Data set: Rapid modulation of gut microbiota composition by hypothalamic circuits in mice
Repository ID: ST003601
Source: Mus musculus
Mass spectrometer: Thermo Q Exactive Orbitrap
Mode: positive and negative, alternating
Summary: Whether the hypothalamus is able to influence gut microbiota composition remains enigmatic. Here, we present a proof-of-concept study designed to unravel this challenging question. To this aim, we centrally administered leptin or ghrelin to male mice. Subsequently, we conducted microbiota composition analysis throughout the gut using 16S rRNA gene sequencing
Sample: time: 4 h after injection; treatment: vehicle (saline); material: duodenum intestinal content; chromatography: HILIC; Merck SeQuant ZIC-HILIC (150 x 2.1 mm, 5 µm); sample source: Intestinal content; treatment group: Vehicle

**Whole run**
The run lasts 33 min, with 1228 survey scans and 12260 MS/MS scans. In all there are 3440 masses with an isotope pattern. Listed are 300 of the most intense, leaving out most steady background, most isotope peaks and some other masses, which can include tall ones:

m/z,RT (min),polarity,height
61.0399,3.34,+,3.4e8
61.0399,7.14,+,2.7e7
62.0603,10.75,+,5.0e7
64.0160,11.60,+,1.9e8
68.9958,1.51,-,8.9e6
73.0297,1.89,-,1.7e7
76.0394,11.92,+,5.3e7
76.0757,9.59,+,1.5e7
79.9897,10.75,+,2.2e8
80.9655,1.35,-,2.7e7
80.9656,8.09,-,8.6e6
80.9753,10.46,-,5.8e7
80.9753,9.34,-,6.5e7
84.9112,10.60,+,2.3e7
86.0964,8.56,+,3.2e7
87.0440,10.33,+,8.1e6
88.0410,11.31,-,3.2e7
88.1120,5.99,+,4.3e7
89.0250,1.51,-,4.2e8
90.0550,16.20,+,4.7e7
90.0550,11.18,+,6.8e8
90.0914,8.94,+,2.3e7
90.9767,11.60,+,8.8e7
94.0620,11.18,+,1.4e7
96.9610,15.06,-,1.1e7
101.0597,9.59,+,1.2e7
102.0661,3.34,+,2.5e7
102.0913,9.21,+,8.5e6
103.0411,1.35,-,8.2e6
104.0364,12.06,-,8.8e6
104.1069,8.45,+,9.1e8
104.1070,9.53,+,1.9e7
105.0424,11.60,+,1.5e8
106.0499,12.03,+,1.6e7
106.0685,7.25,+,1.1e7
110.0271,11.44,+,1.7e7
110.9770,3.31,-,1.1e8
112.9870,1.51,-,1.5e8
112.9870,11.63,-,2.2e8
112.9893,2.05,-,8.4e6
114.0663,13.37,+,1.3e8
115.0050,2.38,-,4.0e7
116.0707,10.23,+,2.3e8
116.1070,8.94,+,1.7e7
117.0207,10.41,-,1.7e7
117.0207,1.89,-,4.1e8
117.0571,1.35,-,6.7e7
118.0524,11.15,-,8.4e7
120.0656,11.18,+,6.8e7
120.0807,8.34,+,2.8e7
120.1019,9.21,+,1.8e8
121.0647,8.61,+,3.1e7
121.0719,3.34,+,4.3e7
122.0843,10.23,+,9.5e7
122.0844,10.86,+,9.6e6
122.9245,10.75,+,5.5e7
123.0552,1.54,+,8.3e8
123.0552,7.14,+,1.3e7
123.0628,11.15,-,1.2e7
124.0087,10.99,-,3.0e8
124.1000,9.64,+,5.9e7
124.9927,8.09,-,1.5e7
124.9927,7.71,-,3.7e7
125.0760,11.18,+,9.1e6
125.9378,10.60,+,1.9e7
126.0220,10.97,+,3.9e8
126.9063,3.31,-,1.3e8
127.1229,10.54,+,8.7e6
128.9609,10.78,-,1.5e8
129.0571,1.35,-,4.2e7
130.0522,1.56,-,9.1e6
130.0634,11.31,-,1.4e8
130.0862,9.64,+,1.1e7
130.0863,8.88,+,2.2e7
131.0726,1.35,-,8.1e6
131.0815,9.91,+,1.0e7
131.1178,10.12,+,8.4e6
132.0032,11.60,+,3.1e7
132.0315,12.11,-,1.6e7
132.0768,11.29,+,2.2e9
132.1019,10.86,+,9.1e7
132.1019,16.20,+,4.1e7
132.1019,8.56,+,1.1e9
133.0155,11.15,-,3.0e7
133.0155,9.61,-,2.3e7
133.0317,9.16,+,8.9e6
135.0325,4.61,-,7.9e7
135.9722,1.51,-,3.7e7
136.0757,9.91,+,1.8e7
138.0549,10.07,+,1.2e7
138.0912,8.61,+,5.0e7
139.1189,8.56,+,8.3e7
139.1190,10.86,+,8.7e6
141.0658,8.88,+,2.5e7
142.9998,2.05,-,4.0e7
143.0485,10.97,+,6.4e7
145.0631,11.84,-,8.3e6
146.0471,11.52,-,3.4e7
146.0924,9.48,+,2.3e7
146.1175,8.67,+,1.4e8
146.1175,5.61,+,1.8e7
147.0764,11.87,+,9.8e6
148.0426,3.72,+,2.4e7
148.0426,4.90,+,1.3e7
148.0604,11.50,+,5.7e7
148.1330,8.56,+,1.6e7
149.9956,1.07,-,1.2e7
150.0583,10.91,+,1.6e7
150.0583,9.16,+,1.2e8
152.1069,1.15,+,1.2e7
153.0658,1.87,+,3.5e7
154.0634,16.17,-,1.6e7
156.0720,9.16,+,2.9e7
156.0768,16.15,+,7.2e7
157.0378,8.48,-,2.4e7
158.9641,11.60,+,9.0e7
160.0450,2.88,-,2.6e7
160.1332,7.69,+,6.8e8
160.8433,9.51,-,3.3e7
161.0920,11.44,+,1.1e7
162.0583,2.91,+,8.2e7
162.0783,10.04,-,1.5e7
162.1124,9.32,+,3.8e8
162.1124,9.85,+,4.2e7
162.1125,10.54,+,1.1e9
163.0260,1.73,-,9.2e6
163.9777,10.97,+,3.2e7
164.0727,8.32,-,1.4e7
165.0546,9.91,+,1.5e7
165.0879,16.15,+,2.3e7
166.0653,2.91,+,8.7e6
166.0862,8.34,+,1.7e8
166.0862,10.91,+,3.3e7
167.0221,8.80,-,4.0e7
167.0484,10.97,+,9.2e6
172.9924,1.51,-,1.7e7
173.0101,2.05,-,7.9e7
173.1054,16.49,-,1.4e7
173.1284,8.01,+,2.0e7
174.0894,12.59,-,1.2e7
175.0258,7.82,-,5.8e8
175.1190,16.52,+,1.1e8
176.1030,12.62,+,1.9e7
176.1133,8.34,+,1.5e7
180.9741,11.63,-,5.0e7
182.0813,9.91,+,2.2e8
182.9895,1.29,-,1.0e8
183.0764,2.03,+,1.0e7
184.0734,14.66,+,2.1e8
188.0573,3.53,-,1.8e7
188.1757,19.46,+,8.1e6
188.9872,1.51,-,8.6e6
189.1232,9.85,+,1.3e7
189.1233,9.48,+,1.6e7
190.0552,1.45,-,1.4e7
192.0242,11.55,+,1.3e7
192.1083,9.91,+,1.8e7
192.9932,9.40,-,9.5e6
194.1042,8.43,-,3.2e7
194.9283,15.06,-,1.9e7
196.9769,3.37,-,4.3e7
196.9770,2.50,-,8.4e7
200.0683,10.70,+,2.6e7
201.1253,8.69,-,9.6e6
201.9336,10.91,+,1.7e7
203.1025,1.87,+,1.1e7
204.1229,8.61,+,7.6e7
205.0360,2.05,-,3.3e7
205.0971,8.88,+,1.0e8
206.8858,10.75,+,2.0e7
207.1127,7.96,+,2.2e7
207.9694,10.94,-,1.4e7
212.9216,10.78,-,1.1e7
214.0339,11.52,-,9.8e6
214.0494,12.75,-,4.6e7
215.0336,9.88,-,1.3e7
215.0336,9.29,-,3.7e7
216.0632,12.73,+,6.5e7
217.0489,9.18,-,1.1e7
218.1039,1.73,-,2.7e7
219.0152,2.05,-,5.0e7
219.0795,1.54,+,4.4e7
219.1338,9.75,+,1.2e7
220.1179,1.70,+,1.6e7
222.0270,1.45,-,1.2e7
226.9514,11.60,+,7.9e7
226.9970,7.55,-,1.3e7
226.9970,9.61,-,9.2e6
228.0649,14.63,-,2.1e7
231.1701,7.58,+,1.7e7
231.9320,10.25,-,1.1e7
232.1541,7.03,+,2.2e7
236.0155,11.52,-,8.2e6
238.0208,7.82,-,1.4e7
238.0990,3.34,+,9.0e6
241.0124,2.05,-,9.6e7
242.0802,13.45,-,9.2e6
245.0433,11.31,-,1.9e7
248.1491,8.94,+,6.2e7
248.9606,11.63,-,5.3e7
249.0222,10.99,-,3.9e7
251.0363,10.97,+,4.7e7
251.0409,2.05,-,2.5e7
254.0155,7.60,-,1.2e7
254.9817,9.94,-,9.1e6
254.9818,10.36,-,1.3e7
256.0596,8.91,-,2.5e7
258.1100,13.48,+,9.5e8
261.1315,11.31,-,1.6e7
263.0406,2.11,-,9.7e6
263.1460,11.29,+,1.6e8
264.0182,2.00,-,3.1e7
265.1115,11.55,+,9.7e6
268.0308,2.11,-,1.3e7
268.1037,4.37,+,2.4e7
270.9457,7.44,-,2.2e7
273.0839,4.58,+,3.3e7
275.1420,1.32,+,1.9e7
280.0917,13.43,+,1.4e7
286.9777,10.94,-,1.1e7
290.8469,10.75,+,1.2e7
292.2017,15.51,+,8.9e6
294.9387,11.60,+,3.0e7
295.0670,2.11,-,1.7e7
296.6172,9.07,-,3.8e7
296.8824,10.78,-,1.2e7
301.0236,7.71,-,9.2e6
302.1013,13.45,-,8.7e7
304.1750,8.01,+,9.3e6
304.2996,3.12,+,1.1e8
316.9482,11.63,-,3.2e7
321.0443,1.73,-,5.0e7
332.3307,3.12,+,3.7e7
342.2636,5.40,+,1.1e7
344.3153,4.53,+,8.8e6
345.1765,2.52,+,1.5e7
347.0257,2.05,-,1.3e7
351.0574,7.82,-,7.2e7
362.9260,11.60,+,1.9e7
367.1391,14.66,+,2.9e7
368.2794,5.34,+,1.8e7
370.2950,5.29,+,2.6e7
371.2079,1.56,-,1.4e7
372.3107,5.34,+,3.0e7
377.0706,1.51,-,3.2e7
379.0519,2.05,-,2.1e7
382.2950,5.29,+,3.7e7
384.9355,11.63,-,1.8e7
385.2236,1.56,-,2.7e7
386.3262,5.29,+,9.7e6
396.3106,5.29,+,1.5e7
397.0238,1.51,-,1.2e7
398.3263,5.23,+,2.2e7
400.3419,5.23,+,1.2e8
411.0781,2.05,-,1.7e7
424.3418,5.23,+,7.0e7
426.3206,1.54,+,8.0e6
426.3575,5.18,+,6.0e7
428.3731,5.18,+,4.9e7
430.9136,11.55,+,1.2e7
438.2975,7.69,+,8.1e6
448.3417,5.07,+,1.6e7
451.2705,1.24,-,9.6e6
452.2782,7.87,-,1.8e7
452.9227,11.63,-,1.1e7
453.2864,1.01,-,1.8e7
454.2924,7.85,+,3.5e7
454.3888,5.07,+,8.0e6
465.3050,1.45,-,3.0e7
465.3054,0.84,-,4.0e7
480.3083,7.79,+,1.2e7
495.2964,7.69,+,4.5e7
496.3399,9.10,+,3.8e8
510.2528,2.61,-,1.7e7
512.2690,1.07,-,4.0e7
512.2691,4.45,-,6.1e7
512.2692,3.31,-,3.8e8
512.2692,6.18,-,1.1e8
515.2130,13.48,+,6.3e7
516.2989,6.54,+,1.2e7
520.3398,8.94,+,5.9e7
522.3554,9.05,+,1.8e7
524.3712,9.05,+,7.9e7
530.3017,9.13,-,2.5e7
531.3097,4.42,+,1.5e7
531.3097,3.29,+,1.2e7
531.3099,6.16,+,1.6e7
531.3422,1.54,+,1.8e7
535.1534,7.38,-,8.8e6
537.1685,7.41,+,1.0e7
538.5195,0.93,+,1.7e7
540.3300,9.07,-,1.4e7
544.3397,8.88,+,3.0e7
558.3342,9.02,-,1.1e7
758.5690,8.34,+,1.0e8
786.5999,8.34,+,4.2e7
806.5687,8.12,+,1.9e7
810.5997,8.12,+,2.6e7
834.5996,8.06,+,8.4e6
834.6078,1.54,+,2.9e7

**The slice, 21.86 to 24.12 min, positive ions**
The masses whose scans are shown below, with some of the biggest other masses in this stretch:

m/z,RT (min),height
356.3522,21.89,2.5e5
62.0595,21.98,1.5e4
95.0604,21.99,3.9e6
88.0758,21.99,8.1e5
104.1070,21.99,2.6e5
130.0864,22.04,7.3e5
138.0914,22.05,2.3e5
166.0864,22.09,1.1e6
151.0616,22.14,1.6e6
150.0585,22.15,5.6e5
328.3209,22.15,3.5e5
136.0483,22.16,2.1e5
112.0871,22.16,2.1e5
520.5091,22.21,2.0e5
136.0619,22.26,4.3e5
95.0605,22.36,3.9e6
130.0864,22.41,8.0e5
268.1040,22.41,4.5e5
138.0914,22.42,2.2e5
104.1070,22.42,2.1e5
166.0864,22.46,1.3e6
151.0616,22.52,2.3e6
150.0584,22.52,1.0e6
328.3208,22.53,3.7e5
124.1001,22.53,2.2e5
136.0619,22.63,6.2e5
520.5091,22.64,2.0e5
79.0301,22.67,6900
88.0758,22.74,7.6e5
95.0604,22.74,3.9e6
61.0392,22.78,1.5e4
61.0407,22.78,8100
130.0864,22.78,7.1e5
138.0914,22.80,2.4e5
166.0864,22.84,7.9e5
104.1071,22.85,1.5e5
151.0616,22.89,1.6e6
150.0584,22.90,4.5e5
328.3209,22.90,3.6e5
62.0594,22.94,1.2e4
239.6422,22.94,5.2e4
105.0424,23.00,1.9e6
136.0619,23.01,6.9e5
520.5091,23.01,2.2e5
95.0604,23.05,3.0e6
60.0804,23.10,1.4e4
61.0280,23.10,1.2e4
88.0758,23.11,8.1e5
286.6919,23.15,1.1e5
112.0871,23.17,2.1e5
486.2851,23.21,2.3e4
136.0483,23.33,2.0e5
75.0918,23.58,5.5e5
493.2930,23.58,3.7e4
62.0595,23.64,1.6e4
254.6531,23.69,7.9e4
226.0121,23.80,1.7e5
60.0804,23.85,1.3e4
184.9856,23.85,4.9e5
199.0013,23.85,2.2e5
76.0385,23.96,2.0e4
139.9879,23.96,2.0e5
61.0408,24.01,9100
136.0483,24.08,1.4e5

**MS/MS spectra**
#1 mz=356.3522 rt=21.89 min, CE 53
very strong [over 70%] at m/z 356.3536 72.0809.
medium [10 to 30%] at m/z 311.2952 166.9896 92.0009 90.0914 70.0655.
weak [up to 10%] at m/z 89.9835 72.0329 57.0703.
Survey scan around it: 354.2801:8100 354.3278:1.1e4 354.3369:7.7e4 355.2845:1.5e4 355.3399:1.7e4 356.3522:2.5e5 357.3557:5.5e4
Fragments: 311.2952 C20H39O2+, 90.0914 C4H12NO+, 72.0809 C4H10N+, 70.0655 C4H8N+. C22H46NO2+; most likely C22H45NO2 as [M+H]+. No structure assigned. Likely class: Fatty Acyls.
Chance of each structure for C22H45NO2 [M+H]+: 0.28 2-(dimethylamino)ethyl octadecanoate, CCCCCCCCCCCCCCCCCC(=O)OCCN(C)C; 0.04 1-(dimethylamino)ethyl octadecanoate, CCCCCCCCCCCCCCCCCC(=O)OC(C)N(C)C; 0.68 not listed

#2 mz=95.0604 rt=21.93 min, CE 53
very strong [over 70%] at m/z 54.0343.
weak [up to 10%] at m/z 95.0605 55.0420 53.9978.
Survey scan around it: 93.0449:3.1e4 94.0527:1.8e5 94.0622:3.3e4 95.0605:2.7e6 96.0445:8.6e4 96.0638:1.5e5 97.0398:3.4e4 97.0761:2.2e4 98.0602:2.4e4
The ion is C5H7N2+.

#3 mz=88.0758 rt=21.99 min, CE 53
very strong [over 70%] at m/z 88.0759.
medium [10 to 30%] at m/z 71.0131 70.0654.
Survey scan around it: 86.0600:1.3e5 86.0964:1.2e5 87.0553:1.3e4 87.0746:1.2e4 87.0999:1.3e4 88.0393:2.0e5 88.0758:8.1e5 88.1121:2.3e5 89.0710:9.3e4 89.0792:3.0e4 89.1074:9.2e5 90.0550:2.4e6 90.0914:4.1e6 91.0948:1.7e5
C4H10NO+; most likely C4H9NO as [M+H]+. No structure assigned.
Chance of each structure for C4H9NO [M+H]+: 0.15 2-(1-Aziridinyl)ethanol, OCCN1CC1; 0.06 pyrrolidin-3-ol, OC1CCNC1; 0.06 Morpholine, C1COCCN1; 0.04 3-aminobutan-2-one, CC(=O)C(C)N; 0.69 not listed

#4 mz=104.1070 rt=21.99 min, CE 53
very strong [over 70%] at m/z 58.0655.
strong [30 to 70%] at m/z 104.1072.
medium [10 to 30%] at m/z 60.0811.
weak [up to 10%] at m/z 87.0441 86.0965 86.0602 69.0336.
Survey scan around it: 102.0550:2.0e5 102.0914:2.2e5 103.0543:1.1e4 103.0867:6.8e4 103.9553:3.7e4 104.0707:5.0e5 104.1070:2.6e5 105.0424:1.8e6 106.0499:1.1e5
The ion is C5H14NO+. Likely class: Organonitrogen compounds.

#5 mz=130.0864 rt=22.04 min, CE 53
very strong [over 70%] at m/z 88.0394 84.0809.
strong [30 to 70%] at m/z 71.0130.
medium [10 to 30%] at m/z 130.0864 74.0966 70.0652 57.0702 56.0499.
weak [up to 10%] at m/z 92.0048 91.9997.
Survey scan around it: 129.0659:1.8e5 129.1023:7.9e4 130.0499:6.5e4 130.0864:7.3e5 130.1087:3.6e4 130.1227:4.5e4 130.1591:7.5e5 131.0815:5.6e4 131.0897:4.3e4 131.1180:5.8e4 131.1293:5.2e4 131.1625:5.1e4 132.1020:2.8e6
Fragment formulas: 88.0394 C3H6NO2+, 84.0809 C5H10N+, 74.0966 C4H12N+, 71.0130 C3H3O2+, 70.0652 C4H8N+, 57.0702 C4H9+. C6H12NO2+; most likely C6H11NO2 as [M+H]+. No structure assigned. Likely class: Carboxylic acids and derivatives.
Chance of each structure for C6H11NO2 [M+H]+: 0.33 Pipecolic acid, O=C(O)C1CCCCN1; 0.04 2-iminohexanoic acid, CCCCC(=N)C(=O)O; 0.63 not listed

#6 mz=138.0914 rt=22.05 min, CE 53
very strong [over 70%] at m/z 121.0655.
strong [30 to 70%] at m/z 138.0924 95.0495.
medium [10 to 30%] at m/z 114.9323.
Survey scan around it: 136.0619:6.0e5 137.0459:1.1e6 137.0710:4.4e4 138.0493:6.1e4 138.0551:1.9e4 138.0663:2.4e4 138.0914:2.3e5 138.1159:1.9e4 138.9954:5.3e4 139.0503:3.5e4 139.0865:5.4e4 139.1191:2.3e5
The ion is C8H12NO+.

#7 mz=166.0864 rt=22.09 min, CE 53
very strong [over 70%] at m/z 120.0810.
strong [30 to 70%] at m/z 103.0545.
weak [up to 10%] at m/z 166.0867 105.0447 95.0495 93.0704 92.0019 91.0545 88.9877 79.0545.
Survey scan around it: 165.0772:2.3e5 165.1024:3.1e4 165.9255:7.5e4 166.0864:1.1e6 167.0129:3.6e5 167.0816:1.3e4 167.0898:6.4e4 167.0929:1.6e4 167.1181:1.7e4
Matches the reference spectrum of Phenylalanine. Formula C9H11NO2, ion [M+H]+, structure c1(CC(N)C(=O)O)ccccc1.

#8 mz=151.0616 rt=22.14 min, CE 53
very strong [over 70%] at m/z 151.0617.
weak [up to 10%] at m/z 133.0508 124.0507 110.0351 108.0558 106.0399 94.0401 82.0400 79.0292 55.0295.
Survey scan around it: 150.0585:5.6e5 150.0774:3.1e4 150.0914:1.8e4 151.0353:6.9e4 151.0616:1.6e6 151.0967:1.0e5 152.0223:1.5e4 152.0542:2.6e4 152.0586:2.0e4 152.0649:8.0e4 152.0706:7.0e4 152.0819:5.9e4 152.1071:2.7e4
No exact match. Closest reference: Hypoxanthine, O=c1[nH]cnc2[nH]cnc12 ([M+H]+ 137.0458), shifted by +14.0157 (+CH2). (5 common, 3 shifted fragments) That gives C6H6N4O ([M+H]+). The scaffold is a hypothesis.

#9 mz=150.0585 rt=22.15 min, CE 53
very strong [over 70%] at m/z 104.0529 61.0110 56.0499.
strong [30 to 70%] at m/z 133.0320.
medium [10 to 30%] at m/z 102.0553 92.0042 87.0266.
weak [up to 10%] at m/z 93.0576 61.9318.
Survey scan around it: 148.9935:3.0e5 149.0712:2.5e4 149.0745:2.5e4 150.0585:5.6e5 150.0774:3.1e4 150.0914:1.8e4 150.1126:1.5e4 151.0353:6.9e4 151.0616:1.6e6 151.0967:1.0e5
Methionine, C5H11NO2S, [M+H]+, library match (level 2). SMILES CSCCC(N)C(=O)O

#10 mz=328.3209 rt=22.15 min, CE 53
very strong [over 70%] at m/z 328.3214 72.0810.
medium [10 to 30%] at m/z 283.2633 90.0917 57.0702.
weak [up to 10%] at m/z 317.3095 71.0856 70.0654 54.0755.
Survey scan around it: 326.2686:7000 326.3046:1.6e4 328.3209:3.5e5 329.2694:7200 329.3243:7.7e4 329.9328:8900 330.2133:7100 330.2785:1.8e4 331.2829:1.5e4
C20H42NO2+; most likely C20H41NO2 as [M+H]+. No structure assigned. Likely class: Fatty Acyls.
Chance of each structure for C20H41NO2 [M+H]+: 0.16 2-(dimethylamino)ethyl hexadecanoate, CCCCCCCCCCCCCCCC(=O)OCCN(C)C; 0.09 1-(dimethylamino)ethyl hexadecanoate, CCCCCCCCCCCCCCCC(=O)OC(C)N(C)C; 0.75 not listed

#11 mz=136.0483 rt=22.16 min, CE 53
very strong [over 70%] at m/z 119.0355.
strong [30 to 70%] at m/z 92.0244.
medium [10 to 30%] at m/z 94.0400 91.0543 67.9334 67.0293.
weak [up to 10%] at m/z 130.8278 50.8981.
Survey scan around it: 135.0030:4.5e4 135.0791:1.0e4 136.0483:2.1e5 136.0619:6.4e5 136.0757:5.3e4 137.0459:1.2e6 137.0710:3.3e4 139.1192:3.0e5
The ion is C4H7N3NaO+. This ion alone may not settle the call. The spectrum may be mixed.

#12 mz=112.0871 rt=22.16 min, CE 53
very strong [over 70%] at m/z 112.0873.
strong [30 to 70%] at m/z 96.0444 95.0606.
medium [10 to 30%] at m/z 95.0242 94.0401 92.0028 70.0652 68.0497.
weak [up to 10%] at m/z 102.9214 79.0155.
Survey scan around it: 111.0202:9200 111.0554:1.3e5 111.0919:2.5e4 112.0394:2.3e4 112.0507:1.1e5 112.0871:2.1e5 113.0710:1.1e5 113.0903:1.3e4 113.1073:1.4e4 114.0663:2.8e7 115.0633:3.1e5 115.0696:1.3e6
The ion is C5H10N3+.
Chance of each structure for C5H9N3 [M+H]+: 0.14 2,5-dihydropyrrole-1-carboximidamide, N=C(N)N1CC=CC1; 0.06 5-imino-3,4-dihydro-2H-pyridin-6-amine, N=C1CCCN=C1N; 0.80 not listed

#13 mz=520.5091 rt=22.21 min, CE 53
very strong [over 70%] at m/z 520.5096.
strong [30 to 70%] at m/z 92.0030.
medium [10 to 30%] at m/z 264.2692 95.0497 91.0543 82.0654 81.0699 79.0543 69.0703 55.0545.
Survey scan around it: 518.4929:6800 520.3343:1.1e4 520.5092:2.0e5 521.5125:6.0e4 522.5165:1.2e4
Level 3: Cer 18:1;O2/16:0 | C34H67NO3 | [M+H-H2O]+.

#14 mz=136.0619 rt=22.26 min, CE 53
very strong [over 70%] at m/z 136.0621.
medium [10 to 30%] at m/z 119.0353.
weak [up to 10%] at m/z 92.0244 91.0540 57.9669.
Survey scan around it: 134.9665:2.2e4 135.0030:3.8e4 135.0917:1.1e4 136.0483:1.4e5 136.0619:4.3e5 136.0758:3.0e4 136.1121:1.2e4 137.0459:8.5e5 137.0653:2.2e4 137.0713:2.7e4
The ion is C5H6N5+. Likely class: Imidazopyrimidines.

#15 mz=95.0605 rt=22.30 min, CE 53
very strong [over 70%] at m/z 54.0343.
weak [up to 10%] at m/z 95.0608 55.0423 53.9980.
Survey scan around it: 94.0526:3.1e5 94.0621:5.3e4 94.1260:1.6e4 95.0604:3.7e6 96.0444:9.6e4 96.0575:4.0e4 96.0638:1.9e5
The ion is C5H7N2+.

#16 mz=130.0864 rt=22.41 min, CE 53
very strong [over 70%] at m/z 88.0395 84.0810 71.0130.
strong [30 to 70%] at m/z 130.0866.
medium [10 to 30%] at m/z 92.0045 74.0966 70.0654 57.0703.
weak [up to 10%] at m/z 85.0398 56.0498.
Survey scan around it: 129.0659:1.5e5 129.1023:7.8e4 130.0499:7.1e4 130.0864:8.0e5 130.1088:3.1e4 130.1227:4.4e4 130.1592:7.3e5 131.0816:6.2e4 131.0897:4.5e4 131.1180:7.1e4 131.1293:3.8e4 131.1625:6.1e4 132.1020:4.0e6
Assigned product ions: 88.0395 C3H6NO2+, 84.0810 C5H10N+. C6H12NO2+; most likely C6H11NO2 as [M+H]+. No structure assigned. Likely class: Carboxylic acids and derivatives.
Chance of each structure for C6H11NO2 [M+H]+: 0.33 Pipecolic acid, O=C(O)C1CCCCN1; 0.04 2-iminohexanoic acid, CCCCC(=N)C(=O)O; 0.63 not listed

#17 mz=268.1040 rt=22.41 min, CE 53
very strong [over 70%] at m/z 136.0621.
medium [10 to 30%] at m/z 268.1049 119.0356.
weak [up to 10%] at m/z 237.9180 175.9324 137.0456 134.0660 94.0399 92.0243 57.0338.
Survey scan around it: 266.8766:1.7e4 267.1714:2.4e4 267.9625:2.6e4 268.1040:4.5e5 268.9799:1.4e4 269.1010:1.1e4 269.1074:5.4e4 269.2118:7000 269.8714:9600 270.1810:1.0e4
[M+H]+, C10H13N5O4, Nc1ncnc2c1ncn2C1OC(CO)C(O)C1O, Adenosine [level 2]

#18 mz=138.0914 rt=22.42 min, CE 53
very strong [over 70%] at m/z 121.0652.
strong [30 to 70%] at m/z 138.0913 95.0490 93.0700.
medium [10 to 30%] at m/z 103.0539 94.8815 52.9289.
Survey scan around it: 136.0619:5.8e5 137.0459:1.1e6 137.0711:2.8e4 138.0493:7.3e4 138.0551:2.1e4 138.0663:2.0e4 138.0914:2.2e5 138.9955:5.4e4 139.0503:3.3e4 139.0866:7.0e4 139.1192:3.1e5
The ion is C8H12NO+. Likely class: Benzene and substituted derivatives.

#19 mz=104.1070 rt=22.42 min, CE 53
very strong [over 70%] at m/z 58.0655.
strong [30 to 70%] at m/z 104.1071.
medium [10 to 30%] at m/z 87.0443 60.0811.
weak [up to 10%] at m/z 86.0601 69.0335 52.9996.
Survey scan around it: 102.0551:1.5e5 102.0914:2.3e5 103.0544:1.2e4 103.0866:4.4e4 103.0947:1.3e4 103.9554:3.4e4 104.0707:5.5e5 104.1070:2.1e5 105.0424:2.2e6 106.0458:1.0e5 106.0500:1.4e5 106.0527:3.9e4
The ion is C5H14NO+. Likely class: Organonitrogen compounds.

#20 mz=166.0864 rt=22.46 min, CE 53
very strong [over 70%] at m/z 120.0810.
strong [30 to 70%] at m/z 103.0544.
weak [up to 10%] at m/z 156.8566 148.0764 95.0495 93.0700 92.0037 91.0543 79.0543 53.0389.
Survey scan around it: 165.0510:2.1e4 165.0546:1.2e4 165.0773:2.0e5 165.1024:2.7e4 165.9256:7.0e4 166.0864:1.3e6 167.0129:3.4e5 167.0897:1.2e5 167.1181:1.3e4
Neutral losses: CH2O2 (formic acid (or H2O + CO)) to 120.0810. Marker ions: 120.0810 phenylalanine immonium. Level 2: Phenylalanine | C9H11NO2 | [M+H]+ | NC(Cc1ccccc1)C(=O)O

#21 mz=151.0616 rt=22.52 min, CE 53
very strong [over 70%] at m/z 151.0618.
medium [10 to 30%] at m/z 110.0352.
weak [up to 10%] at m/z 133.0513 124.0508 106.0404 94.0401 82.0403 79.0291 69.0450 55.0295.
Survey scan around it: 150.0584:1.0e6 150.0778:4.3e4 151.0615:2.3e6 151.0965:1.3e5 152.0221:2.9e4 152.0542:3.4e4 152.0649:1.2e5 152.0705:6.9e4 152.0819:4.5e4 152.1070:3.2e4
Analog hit: Hypoxanthine | O=c1[nH]cnc2[nH]cnc12 | [M+H]+ | delta +14.0157 | +CH2. 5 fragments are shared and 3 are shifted. Ion C6H7N4O+, neutral C6H6N4O. The formula is firmer than the structure.

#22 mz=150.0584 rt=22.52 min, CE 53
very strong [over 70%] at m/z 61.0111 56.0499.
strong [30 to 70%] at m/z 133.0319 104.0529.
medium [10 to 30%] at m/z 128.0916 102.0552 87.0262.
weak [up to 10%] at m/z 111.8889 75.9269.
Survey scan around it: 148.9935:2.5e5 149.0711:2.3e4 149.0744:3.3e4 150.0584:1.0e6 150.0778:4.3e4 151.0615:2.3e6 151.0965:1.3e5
Neutral losses: H3N (ammonia) to 133.0319, CH2O2 (formic acid (or H2O + CO)) to 104.0529. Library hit: Methionine; C5H11NO2S; [M+H]+; CSCCC(N)C(=O)O.

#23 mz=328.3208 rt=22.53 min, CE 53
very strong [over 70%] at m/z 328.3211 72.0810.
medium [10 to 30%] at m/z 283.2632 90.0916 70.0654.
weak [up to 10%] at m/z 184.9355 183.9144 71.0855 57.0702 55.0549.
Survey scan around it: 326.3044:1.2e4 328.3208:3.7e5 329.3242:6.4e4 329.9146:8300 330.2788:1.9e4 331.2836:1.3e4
Assigned product ions: 283.2632 C18H35O2+, 90.0916 C4H12NO+, 72.0810 C4H10N+. C20H42NO2+; most likely C20H41NO2 as [M+H]+. No structure assigned. Likely class: Fatty Acyls.
Chance of each structure for C20H41NO2 [M+H]+: 0.16 2-(dimethylamino)ethyl hexadecanoate, CCCCCCCCCCCCCCCC(=O)OCCN(C)C; 0.09 1-(dimethylamino)ethyl hexadecanoate, CCCCCCCCCCCCCCCC(=O)OC(C)N(C)C; 0.75 not listed

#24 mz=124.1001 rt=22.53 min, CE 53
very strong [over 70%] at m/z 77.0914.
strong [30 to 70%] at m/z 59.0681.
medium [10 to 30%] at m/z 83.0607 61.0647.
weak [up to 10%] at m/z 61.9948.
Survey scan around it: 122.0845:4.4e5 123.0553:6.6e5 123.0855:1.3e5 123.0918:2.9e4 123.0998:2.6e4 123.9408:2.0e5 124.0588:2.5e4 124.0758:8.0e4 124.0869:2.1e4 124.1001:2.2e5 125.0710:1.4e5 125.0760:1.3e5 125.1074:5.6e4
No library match. No confident formula. Low-mass fragments fit 83.0607 C4H7N2+. The spectrum may be mixed.

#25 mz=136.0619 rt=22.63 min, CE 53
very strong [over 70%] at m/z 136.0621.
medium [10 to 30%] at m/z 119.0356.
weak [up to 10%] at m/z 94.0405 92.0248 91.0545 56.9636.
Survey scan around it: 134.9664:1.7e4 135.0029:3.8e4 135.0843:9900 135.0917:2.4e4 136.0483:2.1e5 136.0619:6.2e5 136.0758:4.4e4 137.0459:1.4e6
The ion is C5H6N5+. Likely class: Imidazopyrimidines.

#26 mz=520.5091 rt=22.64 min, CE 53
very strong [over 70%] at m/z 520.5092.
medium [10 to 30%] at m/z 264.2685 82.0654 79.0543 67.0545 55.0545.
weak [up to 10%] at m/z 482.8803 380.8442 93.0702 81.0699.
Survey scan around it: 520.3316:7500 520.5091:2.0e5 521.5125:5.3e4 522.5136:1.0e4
ceramide; Cer 18:1;O2/16:0; C34H67NO3; [M+H-H2O]+.

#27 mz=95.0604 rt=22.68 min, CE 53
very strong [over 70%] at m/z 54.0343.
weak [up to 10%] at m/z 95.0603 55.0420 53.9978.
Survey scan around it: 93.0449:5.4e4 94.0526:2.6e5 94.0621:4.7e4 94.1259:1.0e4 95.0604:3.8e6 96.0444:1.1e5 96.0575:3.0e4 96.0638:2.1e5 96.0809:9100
The ion is C5H7N2+.

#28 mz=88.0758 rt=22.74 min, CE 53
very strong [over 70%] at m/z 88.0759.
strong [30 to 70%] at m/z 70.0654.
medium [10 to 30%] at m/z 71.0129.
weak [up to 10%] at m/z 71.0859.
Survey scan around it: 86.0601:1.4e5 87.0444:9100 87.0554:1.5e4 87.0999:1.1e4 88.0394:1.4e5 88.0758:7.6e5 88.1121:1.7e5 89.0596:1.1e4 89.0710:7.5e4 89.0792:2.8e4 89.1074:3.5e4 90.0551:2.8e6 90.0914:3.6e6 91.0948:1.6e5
C4H10NO+; most likely C4H9NO as [M+H]+. No structure assigned.
Chance of each structure for C4H9NO [M+H]+: 0.32 2-(1-Aziridinyl)ethanol, OCCN1CC1; 0.06 pyrrolidin-3-ol, OC1CCNC1; 0.05 3-aminobutan-2-one, CC(=O)C(C)N; 0.57 not listed

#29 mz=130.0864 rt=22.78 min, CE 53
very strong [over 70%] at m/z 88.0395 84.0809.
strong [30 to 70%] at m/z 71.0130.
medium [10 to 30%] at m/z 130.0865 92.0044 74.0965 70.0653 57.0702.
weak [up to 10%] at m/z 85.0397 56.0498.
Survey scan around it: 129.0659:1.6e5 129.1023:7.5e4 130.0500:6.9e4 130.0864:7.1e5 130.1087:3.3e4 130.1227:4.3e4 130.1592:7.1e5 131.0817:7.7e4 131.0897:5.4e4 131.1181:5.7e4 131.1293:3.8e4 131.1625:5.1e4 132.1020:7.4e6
Assigned product ions: 88.0395 C3H6NO2+, 84.0809 C5H10N+, 74.0965 C4H12N+, 71.0130 C3H3O2+, 70.0653 C4H8N+, 57.0702 C4H9+. C6H12NO2+; most likely C6H11NO2 as [M+H]+. No structure assigned. Likely class: Carboxylic acids and derivatives.
Chance of each structure for C6H11NO2 [M+H]+: 0.33 Pipecolic acid, O=C(O)C1CCCCN1; 0.04 2-iminohexanoic acid, CCCCC(=N)C(=O)O; 0.63 not listed

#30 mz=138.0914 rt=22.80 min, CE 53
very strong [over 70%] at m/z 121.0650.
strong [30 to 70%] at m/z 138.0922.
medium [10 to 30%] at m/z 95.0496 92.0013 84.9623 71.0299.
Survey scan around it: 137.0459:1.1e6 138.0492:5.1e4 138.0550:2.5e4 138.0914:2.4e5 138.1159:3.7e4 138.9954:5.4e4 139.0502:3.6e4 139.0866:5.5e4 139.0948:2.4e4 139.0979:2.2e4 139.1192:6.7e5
The ion is C8H12NO+.

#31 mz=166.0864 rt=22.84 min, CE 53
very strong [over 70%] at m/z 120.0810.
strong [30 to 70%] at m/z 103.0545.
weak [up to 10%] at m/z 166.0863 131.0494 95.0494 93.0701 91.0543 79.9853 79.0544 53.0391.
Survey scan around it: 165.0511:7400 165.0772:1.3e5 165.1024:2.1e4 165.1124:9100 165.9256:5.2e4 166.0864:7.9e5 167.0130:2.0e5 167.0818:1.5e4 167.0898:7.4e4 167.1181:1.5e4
[M+H]+, C9H11NO2, NC(Cc1ccccc1)C(=O)O, Phenylalanine [level 2] No standard was run, so an isomer is possible. Class: Carboxylic acids and derivatives.

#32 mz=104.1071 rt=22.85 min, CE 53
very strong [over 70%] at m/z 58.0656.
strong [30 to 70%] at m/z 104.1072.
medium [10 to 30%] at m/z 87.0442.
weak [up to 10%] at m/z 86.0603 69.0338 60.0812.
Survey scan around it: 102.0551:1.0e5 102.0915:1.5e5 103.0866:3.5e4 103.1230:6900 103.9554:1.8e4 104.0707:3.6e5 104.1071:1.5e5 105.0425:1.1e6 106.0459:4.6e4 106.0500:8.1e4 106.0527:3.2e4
The ion is C5H14NO+. Likely class: Organonitrogen compounds.

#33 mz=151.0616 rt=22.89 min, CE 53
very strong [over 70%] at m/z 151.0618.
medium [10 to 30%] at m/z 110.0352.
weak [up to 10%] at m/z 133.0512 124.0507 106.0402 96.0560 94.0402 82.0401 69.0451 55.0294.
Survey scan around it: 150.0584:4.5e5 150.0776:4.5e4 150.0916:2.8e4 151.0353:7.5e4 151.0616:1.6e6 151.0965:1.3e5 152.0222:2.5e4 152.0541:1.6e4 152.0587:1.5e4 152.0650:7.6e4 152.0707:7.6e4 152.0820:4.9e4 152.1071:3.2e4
Peaks explained: 133.0512 C6H5N4+, 110.0352 C4H4N3O+, 82.0401 C3H4N3+, 55.0294 C2H3N2+. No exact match. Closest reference: 3-methyladenine, Cn1cnc(N)c2ncnc1-2 ([M+H]+ 150.0774), shifted by +0.9840 (+O -HN). (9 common, 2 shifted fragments) Ion C6H7N4O+, neutral C6H6N4O. Reads as NH replaced by O (such as amide to acid). The link is tentative.

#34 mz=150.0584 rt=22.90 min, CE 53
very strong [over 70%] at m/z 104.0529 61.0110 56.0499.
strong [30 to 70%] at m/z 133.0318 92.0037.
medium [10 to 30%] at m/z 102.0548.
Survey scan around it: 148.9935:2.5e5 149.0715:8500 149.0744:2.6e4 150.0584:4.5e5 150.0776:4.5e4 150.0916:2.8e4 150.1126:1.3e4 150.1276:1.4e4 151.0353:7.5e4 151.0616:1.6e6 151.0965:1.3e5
Putatively Methionine (C5H11NO2S, [M+H]+): CSCCC(N)C(=O)O Isomers are not excluded.

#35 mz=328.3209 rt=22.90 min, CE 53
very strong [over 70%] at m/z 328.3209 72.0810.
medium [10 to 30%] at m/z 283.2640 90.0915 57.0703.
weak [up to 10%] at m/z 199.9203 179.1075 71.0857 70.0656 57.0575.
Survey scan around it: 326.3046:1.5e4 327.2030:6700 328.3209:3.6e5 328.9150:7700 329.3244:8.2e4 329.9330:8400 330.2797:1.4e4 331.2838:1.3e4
C20H42NO2+; most likely C20H41NO2 as [M+H]+. No structure assigned. Likely class: Fatty Acyls.
Chance of each structure for C20H41NO2 [M+H]+: 0.16 2-(dimethylamino)ethyl hexadecanoate, CCCCCCCCCCCCCCCC(=O)OCCN(C)C; 0.09 1-(dimethylamino)ethyl hexadecanoate, CCCCCCCCCCCCCCCC(=O)OC(C)N(C)C; 0.75 not listed

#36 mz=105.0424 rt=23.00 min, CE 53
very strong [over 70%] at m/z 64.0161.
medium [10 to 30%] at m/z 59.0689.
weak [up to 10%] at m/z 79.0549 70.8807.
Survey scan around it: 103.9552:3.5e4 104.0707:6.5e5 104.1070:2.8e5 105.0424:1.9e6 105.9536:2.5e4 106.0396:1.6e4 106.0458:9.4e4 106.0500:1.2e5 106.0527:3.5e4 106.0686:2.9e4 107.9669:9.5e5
The ion is C4H6N2Na+. This ion alone may not settle the call.

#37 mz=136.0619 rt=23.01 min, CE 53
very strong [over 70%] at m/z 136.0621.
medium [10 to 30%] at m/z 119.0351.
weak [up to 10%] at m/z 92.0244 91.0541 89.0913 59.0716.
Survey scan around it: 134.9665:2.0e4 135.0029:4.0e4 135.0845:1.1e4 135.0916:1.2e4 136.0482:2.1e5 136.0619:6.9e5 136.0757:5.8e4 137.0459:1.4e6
The ion is C5H6N5+. Likely class: Imidazopyrimidines.

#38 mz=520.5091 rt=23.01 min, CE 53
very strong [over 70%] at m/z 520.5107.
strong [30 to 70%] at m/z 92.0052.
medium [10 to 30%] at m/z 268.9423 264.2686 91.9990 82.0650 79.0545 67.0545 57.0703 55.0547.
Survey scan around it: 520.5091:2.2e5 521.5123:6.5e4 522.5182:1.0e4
Lipid: Cer 18:1;O2/16:0 (C34H67NO3, [M+H-H2O]+).

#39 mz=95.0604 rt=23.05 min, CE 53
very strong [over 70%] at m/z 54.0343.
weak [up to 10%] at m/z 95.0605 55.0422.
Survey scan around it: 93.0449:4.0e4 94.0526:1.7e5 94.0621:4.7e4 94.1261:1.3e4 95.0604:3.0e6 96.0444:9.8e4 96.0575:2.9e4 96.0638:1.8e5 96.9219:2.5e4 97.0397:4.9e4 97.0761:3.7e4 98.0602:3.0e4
The ion is C5H7N2+.

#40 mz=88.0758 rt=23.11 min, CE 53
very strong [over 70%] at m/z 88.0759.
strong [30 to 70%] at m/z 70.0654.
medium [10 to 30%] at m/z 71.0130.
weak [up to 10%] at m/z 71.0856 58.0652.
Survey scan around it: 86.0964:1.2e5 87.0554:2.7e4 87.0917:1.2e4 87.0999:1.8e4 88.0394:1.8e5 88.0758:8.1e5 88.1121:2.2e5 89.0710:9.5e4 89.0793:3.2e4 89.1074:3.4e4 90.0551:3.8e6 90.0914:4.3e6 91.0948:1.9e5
C4H10NO+; most likely C4H9NO as [M+H]+. No structure assigned.
Chance of each structure for C4H9NO [M+H]+: 0.15 2-(1-Aziridinyl)ethanol, OCCN1CC1; 0.06 pyrrolidin-3-ol, OC1CCNC1; 0.06 Morpholine, C1COCCN1; 0.04 3-aminobutan-2-one, CC(=O)C(C)N; 0.69 not listed

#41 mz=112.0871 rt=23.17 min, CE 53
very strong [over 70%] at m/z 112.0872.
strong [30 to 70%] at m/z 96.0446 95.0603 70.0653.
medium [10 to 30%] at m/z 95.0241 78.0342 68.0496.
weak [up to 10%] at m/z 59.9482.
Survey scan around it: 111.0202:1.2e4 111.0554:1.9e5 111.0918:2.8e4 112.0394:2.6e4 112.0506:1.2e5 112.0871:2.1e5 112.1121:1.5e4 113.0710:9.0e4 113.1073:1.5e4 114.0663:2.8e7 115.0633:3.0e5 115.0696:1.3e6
The ion is C5H10N3+. May be an in-source fragment.

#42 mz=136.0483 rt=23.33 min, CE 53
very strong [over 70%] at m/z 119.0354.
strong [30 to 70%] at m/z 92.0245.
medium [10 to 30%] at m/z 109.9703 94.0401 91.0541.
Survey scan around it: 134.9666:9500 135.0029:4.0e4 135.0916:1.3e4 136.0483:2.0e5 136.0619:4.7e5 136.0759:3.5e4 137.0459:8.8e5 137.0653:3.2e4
The ion is C4H7N3NaO+. This ion alone may not settle the call. The spectrum may be mixed.

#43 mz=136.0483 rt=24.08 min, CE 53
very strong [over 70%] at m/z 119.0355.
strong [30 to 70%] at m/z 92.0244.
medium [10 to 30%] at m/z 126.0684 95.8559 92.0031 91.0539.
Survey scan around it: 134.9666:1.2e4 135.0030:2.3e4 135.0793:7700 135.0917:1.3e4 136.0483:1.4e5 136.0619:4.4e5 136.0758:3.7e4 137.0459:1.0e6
The ion is C4H7N3NaO+. This ion alone may not settle the call. The spectrum may be mixed.

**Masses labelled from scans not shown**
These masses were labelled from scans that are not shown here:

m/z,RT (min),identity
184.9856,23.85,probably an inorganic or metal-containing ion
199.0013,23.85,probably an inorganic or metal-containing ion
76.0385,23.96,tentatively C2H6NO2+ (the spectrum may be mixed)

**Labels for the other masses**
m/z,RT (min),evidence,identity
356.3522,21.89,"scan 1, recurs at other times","probably C22H45NO2 [M+H]+ (perhaps background, or a peak's tail)"
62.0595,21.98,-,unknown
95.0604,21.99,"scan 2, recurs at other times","C5H7N2+ (perhaps background, or a peak's tail)"
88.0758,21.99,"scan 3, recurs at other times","probably C4H9NO [M+H]+ (perhaps background, or a peak's tail)"
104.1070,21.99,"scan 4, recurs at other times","C5H14NO+ (perhaps background, or a peak's tail)"
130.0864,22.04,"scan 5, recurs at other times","probably C6H11NO2 [M+H]+ (perhaps background, or a peak's tail)"
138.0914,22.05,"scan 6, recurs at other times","C8H12NO+ (perhaps background, or a peak's tail)"
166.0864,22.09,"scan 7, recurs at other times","putatively Phenylalanine, C9H11NO2 [M+H]+ (perhaps background, or a peak's tail)"
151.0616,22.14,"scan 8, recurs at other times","probably C6H6N4O [M+H]+ (perhaps background, or a peak's tail)"
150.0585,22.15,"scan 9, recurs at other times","putatively Methionine, C5H11NO2S [M+H]+ (perhaps background, or a peak's tail)"
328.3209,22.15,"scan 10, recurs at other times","probably C20H41NO2 [M+H]+ (perhaps background, or a peak's tail)"
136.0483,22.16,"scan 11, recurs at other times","probably C4H7N3NaO+ (the spectrum may be mixed) (perhaps background, or a peak's tail)"
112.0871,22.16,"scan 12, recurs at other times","C5H10N3+ (perhaps background, or a peak's tail)"
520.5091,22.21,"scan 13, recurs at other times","Cer 18:1;O2/16:0, C34H67NO3 [M+H-H2O]+ (perhaps background, or a peak's tail)"
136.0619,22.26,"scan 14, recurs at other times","C5H6N5+ (perhaps background, or a peak's tail)"
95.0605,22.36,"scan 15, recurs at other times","C5H7N2+ (perhaps background, or a peak's tail)"
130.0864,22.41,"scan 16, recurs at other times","probably C6H11NO2 [M+H]+ (perhaps background, or a peak's tail)"
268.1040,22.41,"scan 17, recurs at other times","putatively Adenosine, C10H13N5O4 [M+H]+ (perhaps background, or a peak's tail)"
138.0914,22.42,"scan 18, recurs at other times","C8H12NO+ (perhaps background, or a peak's tail)"
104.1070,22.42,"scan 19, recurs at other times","C5H14NO+ (perhaps background, or a peak's tail)"
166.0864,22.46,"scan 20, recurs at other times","putatively Phenylalanine, C9H11NO2 [M+H]+ (perhaps background, or a peak's tail)"
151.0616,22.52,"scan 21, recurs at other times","probably C6H6N4O [M+H]+ (perhaps background, or a peak's tail)"
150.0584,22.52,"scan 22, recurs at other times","putatively Methionine, C5H11NO2S [M+H]+ (perhaps background, or a peak's tail)"
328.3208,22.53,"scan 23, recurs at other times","probably C20H41NO2 [M+H]+ (perhaps background, or a peak's tail)"
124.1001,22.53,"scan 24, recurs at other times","unknown (perhaps background, or a peak's tail)"
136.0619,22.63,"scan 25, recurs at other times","C5H6N5+ (perhaps background, or a peak's tail)"
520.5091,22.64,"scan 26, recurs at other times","Cer 18:1;O2/16:0, C34H67NO3 [M+H-H2O]+ (perhaps background, or a peak's tail)"
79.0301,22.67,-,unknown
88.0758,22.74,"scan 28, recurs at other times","probably C4H9NO [M+H]+ (perhaps background, or a peak's tail)"
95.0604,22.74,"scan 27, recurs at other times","C5H7N2+ (perhaps background, or a peak's tail)"
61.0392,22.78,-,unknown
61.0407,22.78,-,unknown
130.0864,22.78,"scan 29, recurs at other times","probably C6H11NO2 [M+H]+ (perhaps background, or a peak's tail)"
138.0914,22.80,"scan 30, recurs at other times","C8H12NO+ (perhaps background, or a peak's tail)"
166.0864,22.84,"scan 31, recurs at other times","putatively Phenylalanine, C9H11NO2 [M+H]+ (perhaps background, or a peak's tail)"
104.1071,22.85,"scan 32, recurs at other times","C5H14NO+ (perhaps background, or a peak's tail)"
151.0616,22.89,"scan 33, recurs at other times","probably C6H6N4O [M+H]+ (perhaps background, or a peak's tail)"
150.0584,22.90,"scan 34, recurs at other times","putatively Methionine, C5H11NO2S [M+H]+ (perhaps background, or a peak's tail)"
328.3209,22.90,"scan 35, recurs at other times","probably C20H41NO2 [M+H]+ (perhaps background, or a peak's tail)"
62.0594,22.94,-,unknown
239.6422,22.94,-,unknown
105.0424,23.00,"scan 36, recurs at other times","probably C4H6N2Na+ (perhaps background, or a peak's tail)"
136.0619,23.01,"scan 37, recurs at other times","C5H6N5+ (perhaps background, or a peak's tail)"
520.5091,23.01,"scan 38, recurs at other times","Cer 18:1;O2/16:0, C34H67NO3 [M+H-H2O]+ (perhaps background, or a peak's tail)"
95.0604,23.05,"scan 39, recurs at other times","C5H7N2+ (perhaps background, or a peak's tail)"
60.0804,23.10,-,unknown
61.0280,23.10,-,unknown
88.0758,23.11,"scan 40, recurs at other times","probably C4H9NO [M+H]+ (perhaps background, or a peak's tail)"
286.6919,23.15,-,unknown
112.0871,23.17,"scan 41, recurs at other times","C5H10N3+ (perhaps background, or a peak's tail)"
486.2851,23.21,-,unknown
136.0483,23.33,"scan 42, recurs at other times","probably C4H7N3NaO+ (the spectrum may be mixed) (perhaps background, or a peak's tail)"
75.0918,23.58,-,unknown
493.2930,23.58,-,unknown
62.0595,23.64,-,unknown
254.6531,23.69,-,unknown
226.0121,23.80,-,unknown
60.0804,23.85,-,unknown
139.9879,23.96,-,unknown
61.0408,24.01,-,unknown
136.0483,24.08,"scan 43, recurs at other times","probably C4H7N3NaO+ (the spectrum may be mixed) (perhaps background, or a peak's tail)"